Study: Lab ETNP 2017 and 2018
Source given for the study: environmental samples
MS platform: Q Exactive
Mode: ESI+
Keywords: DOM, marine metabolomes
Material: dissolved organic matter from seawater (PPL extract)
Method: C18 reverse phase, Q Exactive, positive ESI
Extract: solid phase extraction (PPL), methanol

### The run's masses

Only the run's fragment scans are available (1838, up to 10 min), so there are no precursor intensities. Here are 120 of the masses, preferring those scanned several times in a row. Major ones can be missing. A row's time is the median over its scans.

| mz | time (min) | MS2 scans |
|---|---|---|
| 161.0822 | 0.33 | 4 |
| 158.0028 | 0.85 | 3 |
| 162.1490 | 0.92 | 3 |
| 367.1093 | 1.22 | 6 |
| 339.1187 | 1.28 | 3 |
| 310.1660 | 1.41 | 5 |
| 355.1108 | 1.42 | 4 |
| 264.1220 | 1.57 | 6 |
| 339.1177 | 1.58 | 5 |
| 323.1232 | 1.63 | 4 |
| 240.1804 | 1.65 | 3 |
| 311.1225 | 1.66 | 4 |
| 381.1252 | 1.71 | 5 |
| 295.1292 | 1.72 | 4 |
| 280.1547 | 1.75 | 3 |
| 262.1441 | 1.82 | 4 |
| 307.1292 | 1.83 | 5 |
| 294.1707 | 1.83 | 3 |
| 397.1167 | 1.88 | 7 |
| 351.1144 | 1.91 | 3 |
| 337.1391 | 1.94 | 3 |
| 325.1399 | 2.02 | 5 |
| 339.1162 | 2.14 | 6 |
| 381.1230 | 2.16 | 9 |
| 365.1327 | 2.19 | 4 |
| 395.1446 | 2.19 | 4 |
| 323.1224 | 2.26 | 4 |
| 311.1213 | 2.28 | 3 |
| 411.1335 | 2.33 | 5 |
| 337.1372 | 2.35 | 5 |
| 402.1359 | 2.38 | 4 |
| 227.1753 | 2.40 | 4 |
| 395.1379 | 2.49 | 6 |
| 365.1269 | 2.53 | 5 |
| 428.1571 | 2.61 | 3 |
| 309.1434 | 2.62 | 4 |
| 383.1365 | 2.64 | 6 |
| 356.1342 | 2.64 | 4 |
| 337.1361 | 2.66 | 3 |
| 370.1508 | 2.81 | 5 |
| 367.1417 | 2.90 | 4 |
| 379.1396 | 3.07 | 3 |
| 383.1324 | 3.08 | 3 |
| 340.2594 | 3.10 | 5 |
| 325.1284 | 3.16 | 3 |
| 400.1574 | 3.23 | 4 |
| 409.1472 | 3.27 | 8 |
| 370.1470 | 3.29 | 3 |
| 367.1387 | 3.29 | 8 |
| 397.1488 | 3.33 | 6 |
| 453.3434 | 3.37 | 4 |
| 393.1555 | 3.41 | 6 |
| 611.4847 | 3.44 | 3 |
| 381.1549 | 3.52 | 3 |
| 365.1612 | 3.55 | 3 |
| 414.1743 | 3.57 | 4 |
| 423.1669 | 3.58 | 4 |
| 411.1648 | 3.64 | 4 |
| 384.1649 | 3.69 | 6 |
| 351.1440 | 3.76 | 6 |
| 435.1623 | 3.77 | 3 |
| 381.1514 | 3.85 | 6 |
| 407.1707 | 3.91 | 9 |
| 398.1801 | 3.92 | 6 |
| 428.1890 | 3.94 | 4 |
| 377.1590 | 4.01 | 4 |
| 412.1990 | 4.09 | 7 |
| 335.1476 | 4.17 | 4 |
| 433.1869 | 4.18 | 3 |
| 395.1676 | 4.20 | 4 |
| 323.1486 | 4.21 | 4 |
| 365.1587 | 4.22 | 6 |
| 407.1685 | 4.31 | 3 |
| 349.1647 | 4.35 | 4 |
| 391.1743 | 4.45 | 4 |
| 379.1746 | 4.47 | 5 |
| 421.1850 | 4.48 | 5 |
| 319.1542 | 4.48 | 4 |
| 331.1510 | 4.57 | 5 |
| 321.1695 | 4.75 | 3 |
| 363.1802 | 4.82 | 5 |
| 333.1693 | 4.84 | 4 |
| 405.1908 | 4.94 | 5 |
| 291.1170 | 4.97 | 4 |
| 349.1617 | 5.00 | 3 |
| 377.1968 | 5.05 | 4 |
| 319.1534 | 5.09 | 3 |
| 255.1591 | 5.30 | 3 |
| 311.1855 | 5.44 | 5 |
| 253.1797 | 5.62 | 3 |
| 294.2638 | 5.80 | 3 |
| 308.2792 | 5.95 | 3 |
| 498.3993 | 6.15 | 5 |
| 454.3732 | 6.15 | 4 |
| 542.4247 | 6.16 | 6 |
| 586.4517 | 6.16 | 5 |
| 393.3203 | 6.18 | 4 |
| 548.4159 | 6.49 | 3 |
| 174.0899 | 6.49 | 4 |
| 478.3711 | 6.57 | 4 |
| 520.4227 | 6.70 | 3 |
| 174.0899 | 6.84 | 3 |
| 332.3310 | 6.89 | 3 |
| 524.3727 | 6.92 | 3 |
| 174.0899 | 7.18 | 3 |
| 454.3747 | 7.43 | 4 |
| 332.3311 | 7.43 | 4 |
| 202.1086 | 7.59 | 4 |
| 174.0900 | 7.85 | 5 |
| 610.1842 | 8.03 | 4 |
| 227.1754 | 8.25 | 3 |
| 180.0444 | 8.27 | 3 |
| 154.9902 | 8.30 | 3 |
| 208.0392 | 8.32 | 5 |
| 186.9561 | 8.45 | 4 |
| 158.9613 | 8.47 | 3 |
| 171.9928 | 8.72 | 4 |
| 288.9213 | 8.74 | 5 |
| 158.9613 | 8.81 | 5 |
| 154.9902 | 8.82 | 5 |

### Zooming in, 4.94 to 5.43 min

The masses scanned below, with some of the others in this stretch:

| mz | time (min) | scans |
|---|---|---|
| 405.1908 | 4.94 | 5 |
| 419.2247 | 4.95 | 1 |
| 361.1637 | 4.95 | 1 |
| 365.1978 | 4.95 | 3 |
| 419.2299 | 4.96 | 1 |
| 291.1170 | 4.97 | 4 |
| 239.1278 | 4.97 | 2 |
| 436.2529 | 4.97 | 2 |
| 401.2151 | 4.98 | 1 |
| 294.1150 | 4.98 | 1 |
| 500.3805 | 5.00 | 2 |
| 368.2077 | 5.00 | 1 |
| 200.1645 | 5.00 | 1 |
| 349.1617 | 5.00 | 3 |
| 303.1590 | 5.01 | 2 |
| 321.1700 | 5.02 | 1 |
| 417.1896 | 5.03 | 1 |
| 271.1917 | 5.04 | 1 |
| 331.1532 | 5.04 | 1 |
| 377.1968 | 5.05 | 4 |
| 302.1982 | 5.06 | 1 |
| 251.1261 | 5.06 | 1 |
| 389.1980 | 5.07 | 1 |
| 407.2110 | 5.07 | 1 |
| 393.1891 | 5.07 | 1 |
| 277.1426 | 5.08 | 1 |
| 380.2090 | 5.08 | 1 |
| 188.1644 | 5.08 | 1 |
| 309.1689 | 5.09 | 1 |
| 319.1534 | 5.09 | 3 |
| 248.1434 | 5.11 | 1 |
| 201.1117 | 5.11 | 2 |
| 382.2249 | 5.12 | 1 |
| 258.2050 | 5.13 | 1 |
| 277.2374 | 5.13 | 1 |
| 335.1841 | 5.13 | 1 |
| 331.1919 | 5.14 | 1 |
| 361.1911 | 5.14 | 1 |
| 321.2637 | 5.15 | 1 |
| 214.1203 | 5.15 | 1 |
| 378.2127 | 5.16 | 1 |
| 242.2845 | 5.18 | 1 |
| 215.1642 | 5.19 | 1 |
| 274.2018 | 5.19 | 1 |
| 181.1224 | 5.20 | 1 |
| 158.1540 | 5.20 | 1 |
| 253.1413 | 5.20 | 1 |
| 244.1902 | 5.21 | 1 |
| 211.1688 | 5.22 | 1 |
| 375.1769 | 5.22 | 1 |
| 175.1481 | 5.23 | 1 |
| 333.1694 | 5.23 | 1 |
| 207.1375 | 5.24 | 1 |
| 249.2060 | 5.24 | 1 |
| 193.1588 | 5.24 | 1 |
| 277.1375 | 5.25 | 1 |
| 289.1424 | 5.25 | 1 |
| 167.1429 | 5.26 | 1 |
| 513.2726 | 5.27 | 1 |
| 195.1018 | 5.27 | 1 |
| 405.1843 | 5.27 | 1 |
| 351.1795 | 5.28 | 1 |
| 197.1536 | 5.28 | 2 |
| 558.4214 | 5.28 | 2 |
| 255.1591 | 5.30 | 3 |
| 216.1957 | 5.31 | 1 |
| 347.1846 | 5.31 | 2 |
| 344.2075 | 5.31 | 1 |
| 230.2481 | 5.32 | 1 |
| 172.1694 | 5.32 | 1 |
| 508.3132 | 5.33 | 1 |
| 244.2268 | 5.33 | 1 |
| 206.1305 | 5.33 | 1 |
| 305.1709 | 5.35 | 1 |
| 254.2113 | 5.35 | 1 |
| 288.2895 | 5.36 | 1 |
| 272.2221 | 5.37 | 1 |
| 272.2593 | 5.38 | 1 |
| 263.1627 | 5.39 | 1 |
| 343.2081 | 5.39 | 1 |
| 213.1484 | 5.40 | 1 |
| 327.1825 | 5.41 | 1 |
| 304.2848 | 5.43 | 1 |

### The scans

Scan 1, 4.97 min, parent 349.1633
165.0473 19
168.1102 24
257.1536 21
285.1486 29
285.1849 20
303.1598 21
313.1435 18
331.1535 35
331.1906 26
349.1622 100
Mass differences fit H2O to 331.1535, 2 H2O to 313.1435, CH2O2 + H2O to 285.1486.

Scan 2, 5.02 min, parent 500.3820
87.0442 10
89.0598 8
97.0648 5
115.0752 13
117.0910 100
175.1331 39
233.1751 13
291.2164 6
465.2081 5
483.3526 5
[M+NH4]+ of C24H50O9, probably PPG (8), CC(O)COC(C)COC(C)COC(C)COC(C)COC(C)COC(C)COC(C)CO. Estimated probability 0.73. Likely class: Organooxygen compounds.
Peaks: 483.3526 C24H51O9+ (loss of NH3); 233.1751 C12H25O4+; 175.1331 C9H19O3+; 117.0910 C6H13O2+; 115.0752 C6H11O2+; 97.0648 C6H9O+; 89.0598 C4H9O2+ (piece *COC(C)CO); 87.0442 C4H7O2+
Chance of each structure for C24H50O9 [M+NH4]+: PPG (8), CC(O)COC(C)COC(C)COC(C)COC(C)COC(C)COC(C)COC(C)CO: 73%; OCCCOCCCOCCCOCCCOCCCOCCCOCCCOCCCO: 5%; CC(O)COC(C)COC(C)COC(C)COCC(C)OCC(C)OCC(C)OCC(C)O: 4%; none of these: 18%

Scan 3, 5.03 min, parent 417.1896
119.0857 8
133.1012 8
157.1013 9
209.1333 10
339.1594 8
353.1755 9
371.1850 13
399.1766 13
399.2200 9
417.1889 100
Tentative composition C23H29O7+. Estimated probability 0.59.
Peaks: 417.1889 C23H29O7+ precursor; 371.1850 C22H27O5+ (loss of CH2O2); 353.1755 C22H25O4+ (loss of CH2O2 + H2O); 339.1594 C21H23O4+ (loss of C2H6O3); 209.1333 C16H17+; 157.1013 C12H13+; 133.1012 C10H13+; 119.0857 C9H11+

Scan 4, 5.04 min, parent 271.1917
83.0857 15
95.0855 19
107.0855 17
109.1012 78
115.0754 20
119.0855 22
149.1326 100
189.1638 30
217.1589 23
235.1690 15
Likely formula C15H26O4 ([M+H]+, ion C15H27O4+). Estimated probability 0.92.
Peaks: 235.1690 C15H23O2+ (loss of 2 H2O); 217.1589 C15H21O+ (loss of 3 H2O); 189.1638 C14H21+; 149.1326 C11H17+; 119.0855 C9H11+; 115.0754 C6H11O2+; 109.1012 C8H13+; 107.0855 C8H11+; 95.0855 C7H11+; 83.0857 C6H11+

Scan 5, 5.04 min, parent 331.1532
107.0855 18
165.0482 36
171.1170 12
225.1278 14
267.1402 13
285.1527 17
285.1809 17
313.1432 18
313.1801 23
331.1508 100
Mass differences fit H2O to 313.1432. Fragments with one fitting formula: 171.1170 C13H15+, 107.0855 C8H11+.

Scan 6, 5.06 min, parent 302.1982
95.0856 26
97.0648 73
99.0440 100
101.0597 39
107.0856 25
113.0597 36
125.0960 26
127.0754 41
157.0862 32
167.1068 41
Ranked ion formulas (unconfirmed): C14H29N3O2P+, score 0.23. Fragments with one fitting formula: 157.0862 C8H13O3+, 127.0754 C7H11O2+, 125.0960 C8H13O+, 113.0597 C6H9O2+, 107.0856 C8H11+, 101.0597 C5H9O2+, 99.0440 C5H7O2+, 97.0648 C6H9O+, 95.0856 C7H11+.

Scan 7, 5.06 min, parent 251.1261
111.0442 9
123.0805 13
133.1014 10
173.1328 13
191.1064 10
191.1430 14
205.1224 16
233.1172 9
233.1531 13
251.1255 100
Likely formula C12H20O4 ([M+Na]+, ion C12H20NaO4+). Estimated probability 0.85.
Peaks: 251.1255 C12H20NaO4+ precursor; 191.1064 C12H15O2+; 133.1014 C10H13+; 123.0805 C8H11O+; 111.0442 C6H7O2+

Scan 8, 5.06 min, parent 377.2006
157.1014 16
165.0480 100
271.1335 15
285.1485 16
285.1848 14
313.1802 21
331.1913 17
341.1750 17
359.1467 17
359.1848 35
Fragments with one fitting formula: 157.1014 C12H13+.

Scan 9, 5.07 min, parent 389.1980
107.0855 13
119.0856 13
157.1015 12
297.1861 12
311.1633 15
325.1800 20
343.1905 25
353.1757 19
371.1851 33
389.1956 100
Reads as metal adduct ion. Estimated probability 0.61.

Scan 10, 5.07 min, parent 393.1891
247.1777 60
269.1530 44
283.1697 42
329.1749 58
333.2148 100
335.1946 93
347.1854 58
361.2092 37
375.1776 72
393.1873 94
Likely formula C21H28O7 ([M+H]+, ion C21H29O7+). A better scan would help confirm this. Estimated probability 0.79.
Peaks: 393.1873 C21H29O7+ precursor; 347.1854 C20H27O5+ (loss of CH2O2); 329.1749 C20H25O4+ (loss of CH2O2 + H2O); 283.1697 C19H23O2+; 269.1530 C18H21O2+

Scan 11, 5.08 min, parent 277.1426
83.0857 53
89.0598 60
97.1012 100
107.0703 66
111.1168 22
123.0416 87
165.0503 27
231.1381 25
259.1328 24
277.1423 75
The ion is C16H21O4+. A better scan would help confirm this. Estimated probability 0.96.
Peaks: 277.1423 C16H21O4+ precursor; 259.1328 C16H19O3+ (loss of H2O); 231.1381 C15H19O2+ (loss of CH2O2); 111.1168 C8H15+; 107.0703 C4H11O3+; 97.1012 C7H13+; 83.0857 C6H11+

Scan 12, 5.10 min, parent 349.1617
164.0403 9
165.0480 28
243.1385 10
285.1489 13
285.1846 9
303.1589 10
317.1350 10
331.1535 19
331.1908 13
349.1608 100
Mass differences fit CH4O to 317.1350.

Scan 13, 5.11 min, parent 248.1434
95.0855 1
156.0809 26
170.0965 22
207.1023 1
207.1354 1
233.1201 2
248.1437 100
Likely formula C18H17N ([M+H]+, ion C18H18N+). Estimated probability 0.90.
Peaks: 248.1437 C18H18N+ precursor; 170.0965 C12H12N+ (loss of C6H6); 156.0809 C11H10N+ (loss of C7H8)

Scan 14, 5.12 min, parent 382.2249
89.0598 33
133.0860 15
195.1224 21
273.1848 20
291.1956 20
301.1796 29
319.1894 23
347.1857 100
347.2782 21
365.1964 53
Fragments with one fitting formula: 133.0860 C6H13O3+, 89.0598 C4H9O2+.

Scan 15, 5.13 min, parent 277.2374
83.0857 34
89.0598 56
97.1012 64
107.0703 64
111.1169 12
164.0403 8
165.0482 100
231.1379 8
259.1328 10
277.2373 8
Likely formula C15H32O4 ([M+H]+, ion C15H33O4+). Estimated probability 0.96.
Peaks: 277.2373 C15H33O4+ precursor; 111.1169 C8H15+; 107.0703 C4H11O3+; 97.1012 C7H13+; 83.0857 C6H11+
Chance of each structure for C15H32O4 [M+H]+: 1-[2-(2-hydroxyethoxy)ethoxy]undecan-2-ol, CCCCCCCCCC(O)COCCOCCO: 9%; OCCCCCCCCCCCOCCOCCO (in silico): 5%; none of these: 86%

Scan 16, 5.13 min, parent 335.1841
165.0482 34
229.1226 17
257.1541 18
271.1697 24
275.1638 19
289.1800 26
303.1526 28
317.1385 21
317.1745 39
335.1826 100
Mass differences fit H2O to 317.1745, C2H4O2 to 275.1638.

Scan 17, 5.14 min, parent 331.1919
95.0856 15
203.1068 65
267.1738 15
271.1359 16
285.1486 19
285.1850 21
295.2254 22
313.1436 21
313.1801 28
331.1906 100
Tentative composition C20H27O4+. A better scan would help confirm this. Estimated probability 0.73.
Peaks: 331.1906 C20H27O4+ precursor; 313.1801 C20H25O3+ (loss of H2O); 285.1850 C19H25O2+ (loss of CH2O2); 285.1486 C18H21O3+ (loss of C2H6O); 267.1738 C19H23O+ (loss of CH2O2 + H2O); 203.1068 C13H15O2+; 95.0856 C7H11+

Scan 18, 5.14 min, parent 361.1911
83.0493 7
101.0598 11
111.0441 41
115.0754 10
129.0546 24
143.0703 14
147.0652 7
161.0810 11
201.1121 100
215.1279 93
Fragments with one fitting formula: 161.0810 C7H13O4+, 143.0703 C7H11O3+, 129.0546 C6H9O3+, 115.0754 C6H11O2+, 111.0441 C6H7O2+, 101.0598 C5H9O2+, 83.0493 C5H7O+.

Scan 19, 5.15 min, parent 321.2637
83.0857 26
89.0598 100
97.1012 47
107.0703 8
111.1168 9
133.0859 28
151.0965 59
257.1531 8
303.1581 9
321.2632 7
[M+H]+ of C17H36O5; a weak lead is 2-[2-[2-(2-nonoxyethoxy)ethoxy]ethoxy]ethanol, CCCCCCCCCOCCOCCOCCOCCO or something close to it. Estimated probability 0.51.
Peaks: 321.2632 C17H37O5+ precursor; 151.0965 C6H15O4+; 111.1168 C8H15+; 107.0703 C4H11O3+; 97.1012 C7H13+; 83.0857 C6H11+

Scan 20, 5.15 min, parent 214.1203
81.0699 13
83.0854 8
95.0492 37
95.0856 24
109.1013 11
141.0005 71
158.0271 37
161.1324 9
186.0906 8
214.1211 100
The ion is C12H17NNaO+. This ion alone may not settle the call.

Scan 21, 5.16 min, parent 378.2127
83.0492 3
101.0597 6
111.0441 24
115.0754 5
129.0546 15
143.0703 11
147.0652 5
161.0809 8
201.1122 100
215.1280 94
Likely formula C17H28O8 ([M+NH4]+, ion C17H32NO8+). Estimated probability 0.98. Likely class: Carboxylic acids and derivatives.
Peaks: 215.1280 C11H19O4+; 201.1122 C10H17O4+; 161.0809 C7H13O4+; 147.0652 C6H11O4+; 143.0703 C7H11O3+; 129.0546 C6H9O3+; 115.0754 C6H11O2+; 111.0441 C6H7O2+; 101.0597 C5H9O2+
Chance of each structure for C17H28O8 [M+NH4]+: COC(=O)CCCCC(=O)OCCCCOC(=O)CCCCC(=O)O (in silico): 7%; O=C(O)CCCCCC(=O)OCCCCOC(=O)CCCCC(=O)O (in silico): 4%; none of these: 89%

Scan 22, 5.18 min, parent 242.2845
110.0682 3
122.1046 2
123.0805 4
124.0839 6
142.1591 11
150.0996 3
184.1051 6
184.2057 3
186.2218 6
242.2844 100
Tentatively Tetrabutylammonium, CCCC[N+](CCCC)(CCCC)CCCC (C16H36N, [M]+).

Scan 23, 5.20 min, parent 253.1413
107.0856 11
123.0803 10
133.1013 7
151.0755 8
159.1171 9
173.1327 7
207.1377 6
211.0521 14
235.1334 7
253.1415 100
The ion is C12H22NaO4+. This ion alone may not settle the call. Estimated probability 0.94.
Peaks: 253.1415 C12H22NaO4+ precursor; 159.1171 C12H15+; 151.0755 C9H11O2+; 133.1013 C10H13+; 123.0803 C8H11O+; 107.0856 C8H11+

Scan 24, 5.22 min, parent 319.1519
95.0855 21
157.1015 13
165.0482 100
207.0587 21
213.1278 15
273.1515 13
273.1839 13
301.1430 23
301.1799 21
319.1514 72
Tentative composition C16H24NaO5+.

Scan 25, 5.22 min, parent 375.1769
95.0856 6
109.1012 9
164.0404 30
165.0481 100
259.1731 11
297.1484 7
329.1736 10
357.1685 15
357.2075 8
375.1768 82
Fragments with one fitting formula: 109.1012 C8H13+, 95.0856 C7H11+.

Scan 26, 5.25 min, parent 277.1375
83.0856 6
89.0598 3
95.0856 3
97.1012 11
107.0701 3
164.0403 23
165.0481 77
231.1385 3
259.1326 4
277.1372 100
Tentative composition C15H21N2OS+. Estimated probability 0.60.
Peaks: 277.1372 C15H21N2OS+ precursor; 165.0481 C8H9N2S+; 164.0403 C8H8N2S+•; 97.1012 C7H13+; 95.0856 C7H11+; 83.0856 C6H11+

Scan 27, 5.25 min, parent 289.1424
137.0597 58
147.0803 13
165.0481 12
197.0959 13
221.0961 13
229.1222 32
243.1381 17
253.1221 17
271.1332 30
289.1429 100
Tentative composition C17H21O4+. Estimated probability 0.81.
Peaks: 289.1429 C17H21O4+ precursor; 271.1332 C17H19O3+ (loss of H2O); 253.1221 C17H17O2+ (loss of 2 H2O); 243.1381 C16H19O2+ (loss of CH2O2); 229.1222 C15H17O2+ (loss of C2H4O2); 221.0961 C16H13O+; 197.0959 C14H13O+ (loss of C3H8O3); 147.0803 C10H11O+; 137.0597 C8H9O2+

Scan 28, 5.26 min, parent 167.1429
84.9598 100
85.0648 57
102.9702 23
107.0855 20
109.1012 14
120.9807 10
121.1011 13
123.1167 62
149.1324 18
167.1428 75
The ion is C11H19O+. Estimated probability 1.00.
Peaks: 167.1428 C11H19O+ precursor; 149.1324 C11H17+ (loss of H2O); 123.1167 C9H15+ (loss of C2H4O); 121.1011 C9H13+ (loss of C2H6O); 109.1012 C8H13+ (loss of C3H6O); 107.0855 C8H11+ (loss of C3H8O); 85.0648 C5H9O+ (loss of C6H10)
Chance of each structure for C11H18O [M+H]+: 2,6,6-Trimethyl-1-cyclohexene-1-acetaldehyde, CC1=C(CC=O)C(C)(C)CCC1: 24%; none of these: 76%

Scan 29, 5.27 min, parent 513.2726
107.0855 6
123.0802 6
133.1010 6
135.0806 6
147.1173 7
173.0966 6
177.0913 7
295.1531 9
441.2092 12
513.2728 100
Fragments with one fitting formula: 147.1173 C11H15+, 135.0806 C9H11O+, 133.1010 C10H13+, 123.0802 C8H11O+, 107.0855 C8H11+.

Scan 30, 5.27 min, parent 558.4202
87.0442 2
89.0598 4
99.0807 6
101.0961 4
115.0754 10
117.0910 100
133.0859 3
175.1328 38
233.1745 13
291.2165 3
Tentatively PPG (9), CC(O)COC(C)COC(C)COC(C)COC(C)COC(C)COC(C)COC(C)COC(C)CO (C27H56O10, [M+NH4]+). Estimated probability 0.66. Likely class: Organooxygen compounds.
Peaks: 233.1745 C12H25O4+; 175.1328 C9H19O3+; 117.0910 C6H13O2+; 115.0754 C6H11O2+; 101.0961 C6H13O+; 99.0807 C6H11O+; 89.0598 C4H9O2+
Chance of each structure for C27H56O10 [M+NH4]+: PPG (9), CC(O)COC(C)COC(C)COC(C)COC(C)COC(C)COC(C)COC(C)COC(C)CO: 66%; none of these: 34%

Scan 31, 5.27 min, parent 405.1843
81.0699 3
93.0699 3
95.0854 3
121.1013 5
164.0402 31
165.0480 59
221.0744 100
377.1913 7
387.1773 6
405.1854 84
Ranked ion formulas (unconfirmed): C21H29N2O4S+, score 0.60. Top candidate: [M+H]+ of C21H28N2O4S. Under C21H29N2O4S+: peaks explained: 221.0744 C11H13N2OS+, 165.0480 C8H9N2S+, 121.1013 C9H13+.

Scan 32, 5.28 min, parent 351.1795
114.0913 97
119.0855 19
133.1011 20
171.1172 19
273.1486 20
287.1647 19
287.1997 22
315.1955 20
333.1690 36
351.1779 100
Mass differences fit H2O to 333.1690, CH2O2 + H2O to 287.1647, C6H12O6 to 171.1172. Fragments with one fitting formula: 171.1172 C13H15+, 133.1011 C10H13+, 119.0855 C9H11+, 114.0913 C6H12NO+.

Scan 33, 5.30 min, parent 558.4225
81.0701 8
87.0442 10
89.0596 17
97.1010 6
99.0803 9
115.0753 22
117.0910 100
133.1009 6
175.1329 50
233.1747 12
Tentatively PPG (9), CC(O)COC(C)COC(C)COC(C)COC(C)COC(C)COC(C)COC(C)COC(C)CO (C27H56O10, [M+NH4]+). Estimated probability 0.63. Likely class: Organooxygen compounds.
Peaks: 233.1747 C12H25O4+; 175.1329 C9H19O3+; 133.1009 C10H13+; 117.0910 C6H13O2+; 115.0753 C6H11O2+; 99.0803 C6H11O+; 97.1010 C7H13+; 89.0596 C4H9O2+; 87.0442 C4H7O2+; 81.0701 C6H9+
Chance of each structure for C27H56O10 [M+NH4]+: PPG (9), CC(O)COC(C)COC(C)COC(C)COC(C)COC(C)COC(C)COC(C)COC(C)CO: 63%; none of these: 37%

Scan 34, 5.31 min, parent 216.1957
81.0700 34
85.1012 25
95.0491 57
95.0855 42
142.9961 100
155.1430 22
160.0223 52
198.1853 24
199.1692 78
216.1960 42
Likely formula C12H25NO2 ([M+H]+, ion C12H26NO2+). Estimated probability 0.81.
Peaks: 216.1960 C12H26NO2+ precursor; 199.1692 C12H23O2+ (loss of NH3); 198.1853 C12H24NO+ (loss of H2O); 155.1430 C10H19O+ (loss of C2H7NO); 95.0855 C7H11+; 95.0491 C6H7O+; 85.1012 C6H13+; 81.0700 C6H9+

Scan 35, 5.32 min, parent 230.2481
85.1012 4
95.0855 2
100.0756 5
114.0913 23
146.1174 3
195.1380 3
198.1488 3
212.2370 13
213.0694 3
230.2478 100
Likely formula C14H31NO ([M+H]+, ion C14H32NO+).

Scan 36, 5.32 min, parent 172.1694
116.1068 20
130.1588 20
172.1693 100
Likely formula C10H21NO ([M+H]+, ion C10H22NO+). Estimated probability 0.99. Likely class: Carboxylic acids and derivatives.
Peaks: 172.1693 C10H22NO+ precursor; 130.1588 C8H20N+ (loss of C2H2O); 116.1068 C6H14NO+ (loss of C4H8)
Chance of each structure for C10H21NO [M+H]+: N,N-Dibutylacetamide, CCCCN(CCCC)C(C)=O: 39%; none of these: 61%

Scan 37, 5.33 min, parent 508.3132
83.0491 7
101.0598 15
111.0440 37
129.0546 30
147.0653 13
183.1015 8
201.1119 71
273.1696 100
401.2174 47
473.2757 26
Likely formula C24H42O10 ([M+NH4]+, ion C24H46NO10+). Estimated probability 0.98.
Peaks: 473.2757 C24H41O9+ (loss of H2O + NH3); 273.1696 C14H25O5+; 201.1119 C10H17O4+; 183.1015 C10H15O3+; 147.0653 C6H11O4+; 129.0546 C6H9O3+; 111.0440 C6H7O2+; 101.0598 C5H9O2+; 83.0491 C5H7O+
Chance of each structure for C24H42O10 [M+NH4]+: O=C(CCCCC(=O)OCCCCOC(=O)CCCCC(=O)OCCCCO)OCCCCO: 40%; none of these: 60%

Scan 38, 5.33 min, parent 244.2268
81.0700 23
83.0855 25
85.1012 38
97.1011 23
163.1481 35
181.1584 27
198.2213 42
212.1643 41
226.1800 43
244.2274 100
Tentative composition C14H30NO2+. Estimated probability 0.63.
Peaks: 244.2274 C14H30NO2+ precursor; 198.2213 C13H28N+ (loss of CH2O2); 181.1584 C12H21O+; 163.1481 C12H19+; 97.1011 C7H13+; 85.1012 C6H13+; 83.0855 C6H11+; 81.0700 C6H9+

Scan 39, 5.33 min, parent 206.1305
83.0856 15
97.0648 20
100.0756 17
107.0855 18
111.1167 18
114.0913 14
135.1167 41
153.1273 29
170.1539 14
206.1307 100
Tentative composition C10H21ClNO+. Estimated probability 0.80.
Peaks: 206.1307 C10H21ClNO+ precursor; 170.1539 C10H20NO+ (loss of HCl); 114.0913 C6H12NO+ (loss of C4H9Cl); 111.1167 C8H15+ (loss of C2H6ClNO); 107.0855 C8H11+; 100.0756 C5H10NO+; 97.0648 C6H9O+; 83.0856 C6H11+

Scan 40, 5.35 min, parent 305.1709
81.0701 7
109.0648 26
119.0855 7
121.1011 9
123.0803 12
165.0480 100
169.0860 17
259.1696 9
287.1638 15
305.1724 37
Tentative composition C16H26NaO4+. This ion alone may not settle the call.

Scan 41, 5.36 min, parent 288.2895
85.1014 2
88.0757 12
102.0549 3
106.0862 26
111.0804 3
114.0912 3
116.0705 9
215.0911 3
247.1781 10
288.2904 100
The ion is C17H38NO2+. Estimated probability 1.00.
Peaks: 288.2904 C17H38NO2+ precursor; 111.0804 C7H11O+; 85.1014 C6H13+

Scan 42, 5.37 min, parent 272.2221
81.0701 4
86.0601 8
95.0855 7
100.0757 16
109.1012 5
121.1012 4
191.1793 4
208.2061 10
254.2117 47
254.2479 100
The ion is C15H30NO3+.

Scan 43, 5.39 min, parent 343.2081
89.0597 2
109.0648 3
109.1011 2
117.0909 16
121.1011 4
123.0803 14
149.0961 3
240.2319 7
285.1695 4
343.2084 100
Fragments with one fitting formula: 149.0961 C10H13O+, 123.0803 C8H11O+, 121.1011 C9H13+, 117.0909 C6H13O2+, 109.1011 C8H13+, 109.0648 C7H9O+, 89.0597 C4H9O2+.

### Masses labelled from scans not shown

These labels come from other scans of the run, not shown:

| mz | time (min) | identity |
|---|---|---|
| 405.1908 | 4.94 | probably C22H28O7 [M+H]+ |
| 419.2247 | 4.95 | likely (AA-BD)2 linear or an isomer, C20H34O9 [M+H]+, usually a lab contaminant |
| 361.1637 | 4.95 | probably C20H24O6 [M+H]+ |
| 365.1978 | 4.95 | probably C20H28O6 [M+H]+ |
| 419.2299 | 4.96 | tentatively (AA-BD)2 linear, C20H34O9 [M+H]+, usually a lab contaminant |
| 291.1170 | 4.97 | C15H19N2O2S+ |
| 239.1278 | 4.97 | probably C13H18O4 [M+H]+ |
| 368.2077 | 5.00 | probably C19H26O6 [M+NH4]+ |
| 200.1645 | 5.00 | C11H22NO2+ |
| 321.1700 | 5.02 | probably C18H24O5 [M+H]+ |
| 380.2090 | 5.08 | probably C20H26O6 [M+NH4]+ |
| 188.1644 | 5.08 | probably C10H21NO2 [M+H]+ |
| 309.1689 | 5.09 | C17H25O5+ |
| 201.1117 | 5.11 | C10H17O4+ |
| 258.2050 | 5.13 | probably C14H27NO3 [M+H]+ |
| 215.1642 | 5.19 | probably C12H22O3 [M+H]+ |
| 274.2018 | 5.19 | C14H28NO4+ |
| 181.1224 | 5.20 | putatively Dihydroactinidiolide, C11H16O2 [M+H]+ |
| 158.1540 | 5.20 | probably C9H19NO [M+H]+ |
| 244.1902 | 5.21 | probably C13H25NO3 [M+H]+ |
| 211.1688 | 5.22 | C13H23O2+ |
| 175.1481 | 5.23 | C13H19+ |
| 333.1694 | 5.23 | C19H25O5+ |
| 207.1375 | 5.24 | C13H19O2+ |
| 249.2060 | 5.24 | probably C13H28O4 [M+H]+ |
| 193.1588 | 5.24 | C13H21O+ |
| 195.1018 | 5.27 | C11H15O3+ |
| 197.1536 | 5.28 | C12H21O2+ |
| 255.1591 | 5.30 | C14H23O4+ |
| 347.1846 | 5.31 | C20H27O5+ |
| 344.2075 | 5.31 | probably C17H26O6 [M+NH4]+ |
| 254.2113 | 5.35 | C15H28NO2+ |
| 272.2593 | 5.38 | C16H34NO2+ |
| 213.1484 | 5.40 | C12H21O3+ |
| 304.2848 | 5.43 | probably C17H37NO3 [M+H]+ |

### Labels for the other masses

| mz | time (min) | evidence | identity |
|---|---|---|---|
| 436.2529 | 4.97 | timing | probably [M+NH4]+ of the molecule that gives 419.2247 (likely (AA-BD)2 linear or an isomer), usually a lab contaminant |
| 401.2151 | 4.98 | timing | probably [M+H-H2O]+ of the molecule that gives 419.2247 (likely (AA-BD)2 linear or an isomer), usually a lab contaminant |
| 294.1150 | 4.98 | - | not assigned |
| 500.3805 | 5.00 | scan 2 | likely PPG (8), C24H50O9 [M+NH4]+, usually a lab contaminant |
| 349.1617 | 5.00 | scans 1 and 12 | not assigned |
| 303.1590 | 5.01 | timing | probably [M+H-H2O]+ of the molecule that gives 321.1700 (C18H24O5) |
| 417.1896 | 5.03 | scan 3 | tentatively C23H29O7+ |
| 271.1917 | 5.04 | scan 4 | probably C15H26O4 [M+H]+ |
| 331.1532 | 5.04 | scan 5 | not assigned |
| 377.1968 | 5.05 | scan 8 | not assigned |
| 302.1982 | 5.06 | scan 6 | not assigned |
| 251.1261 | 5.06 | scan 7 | probably C12H20O4 [M+Na]+ |
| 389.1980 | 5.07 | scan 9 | probably a metal adduct ion |
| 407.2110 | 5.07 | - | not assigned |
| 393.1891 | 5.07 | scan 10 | probably C21H28O7 [M+H]+ |
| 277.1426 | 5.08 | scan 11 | probably C16H21O4+ |
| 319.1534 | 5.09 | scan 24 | tentatively C16H24NaO5+ |
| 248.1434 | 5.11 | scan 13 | probably C18H17N [M+H]+ |
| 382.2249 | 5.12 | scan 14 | not assigned |
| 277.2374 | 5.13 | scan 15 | probably C15H32O4 [M+H]+ |
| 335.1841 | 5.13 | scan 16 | not assigned |
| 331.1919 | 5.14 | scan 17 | tentatively C20H27O4+ |
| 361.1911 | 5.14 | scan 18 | not assigned |
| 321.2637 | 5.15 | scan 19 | tentatively 2-[2-[2-(2-nonoxyethoxy)ethoxy]ethoxy]ethanol or an isomer, C17H36O5 [M+H]+, usually a lab contaminant |
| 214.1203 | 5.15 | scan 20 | probably C12H17NNaO+ |
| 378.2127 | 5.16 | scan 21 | probably C17H28O8 [M+NH4]+ |
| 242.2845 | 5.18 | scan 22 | tentatively Tetrabutylammonium, C16H36N [M]+, usually a lab contaminant |
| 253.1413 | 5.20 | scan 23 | probably C12H22NaO4+ |
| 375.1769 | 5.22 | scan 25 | not assigned |
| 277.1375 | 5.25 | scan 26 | tentatively C15H21N2OS+ |
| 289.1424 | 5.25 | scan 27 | tentatively C17H21O4+ |
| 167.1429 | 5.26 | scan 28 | C11H19O+ |
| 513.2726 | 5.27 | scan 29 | not assigned |
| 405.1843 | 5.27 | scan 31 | not assigned |
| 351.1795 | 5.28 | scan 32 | not assigned |
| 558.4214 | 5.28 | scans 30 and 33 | tentatively PPG (9), C27H56O10 [M+NH4]+, usually a lab contaminant |
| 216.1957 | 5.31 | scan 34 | probably C12H25NO2 [M+H]+ |
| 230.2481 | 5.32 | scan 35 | probably C14H31NO [M+H]+ |
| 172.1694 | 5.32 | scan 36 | probably C10H21NO [M+H]+ |
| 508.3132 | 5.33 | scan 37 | probably C24H42O10 [M+NH4]+ |
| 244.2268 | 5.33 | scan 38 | tentatively C14H30NO2+ |
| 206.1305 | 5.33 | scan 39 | tentatively C10H21ClNO+ |
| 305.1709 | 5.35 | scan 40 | tentatively C16H26NaO4+ |
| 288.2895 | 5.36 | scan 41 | C17H38NO2+ |
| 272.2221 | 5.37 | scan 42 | probably C15H30NO3+ |
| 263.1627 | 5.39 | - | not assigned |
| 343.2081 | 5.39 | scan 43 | not assigned |
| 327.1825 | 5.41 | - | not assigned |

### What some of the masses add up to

- At 4.95 min, 3 masses probably come from one molecule, likely (AA-BD)2 linear or an isomer (C20H34O9), usually a lab contaminant: 419.2247 [M+H]+, 436.2529 [M+NH4]+ and 401.2151 [M+H-H2O]+.
- At 5.02 min, 2 masses probably come from one molecule, C18H24O5: 321.1700 [M+H]+ and 303.1590 [M+H-H2O]+.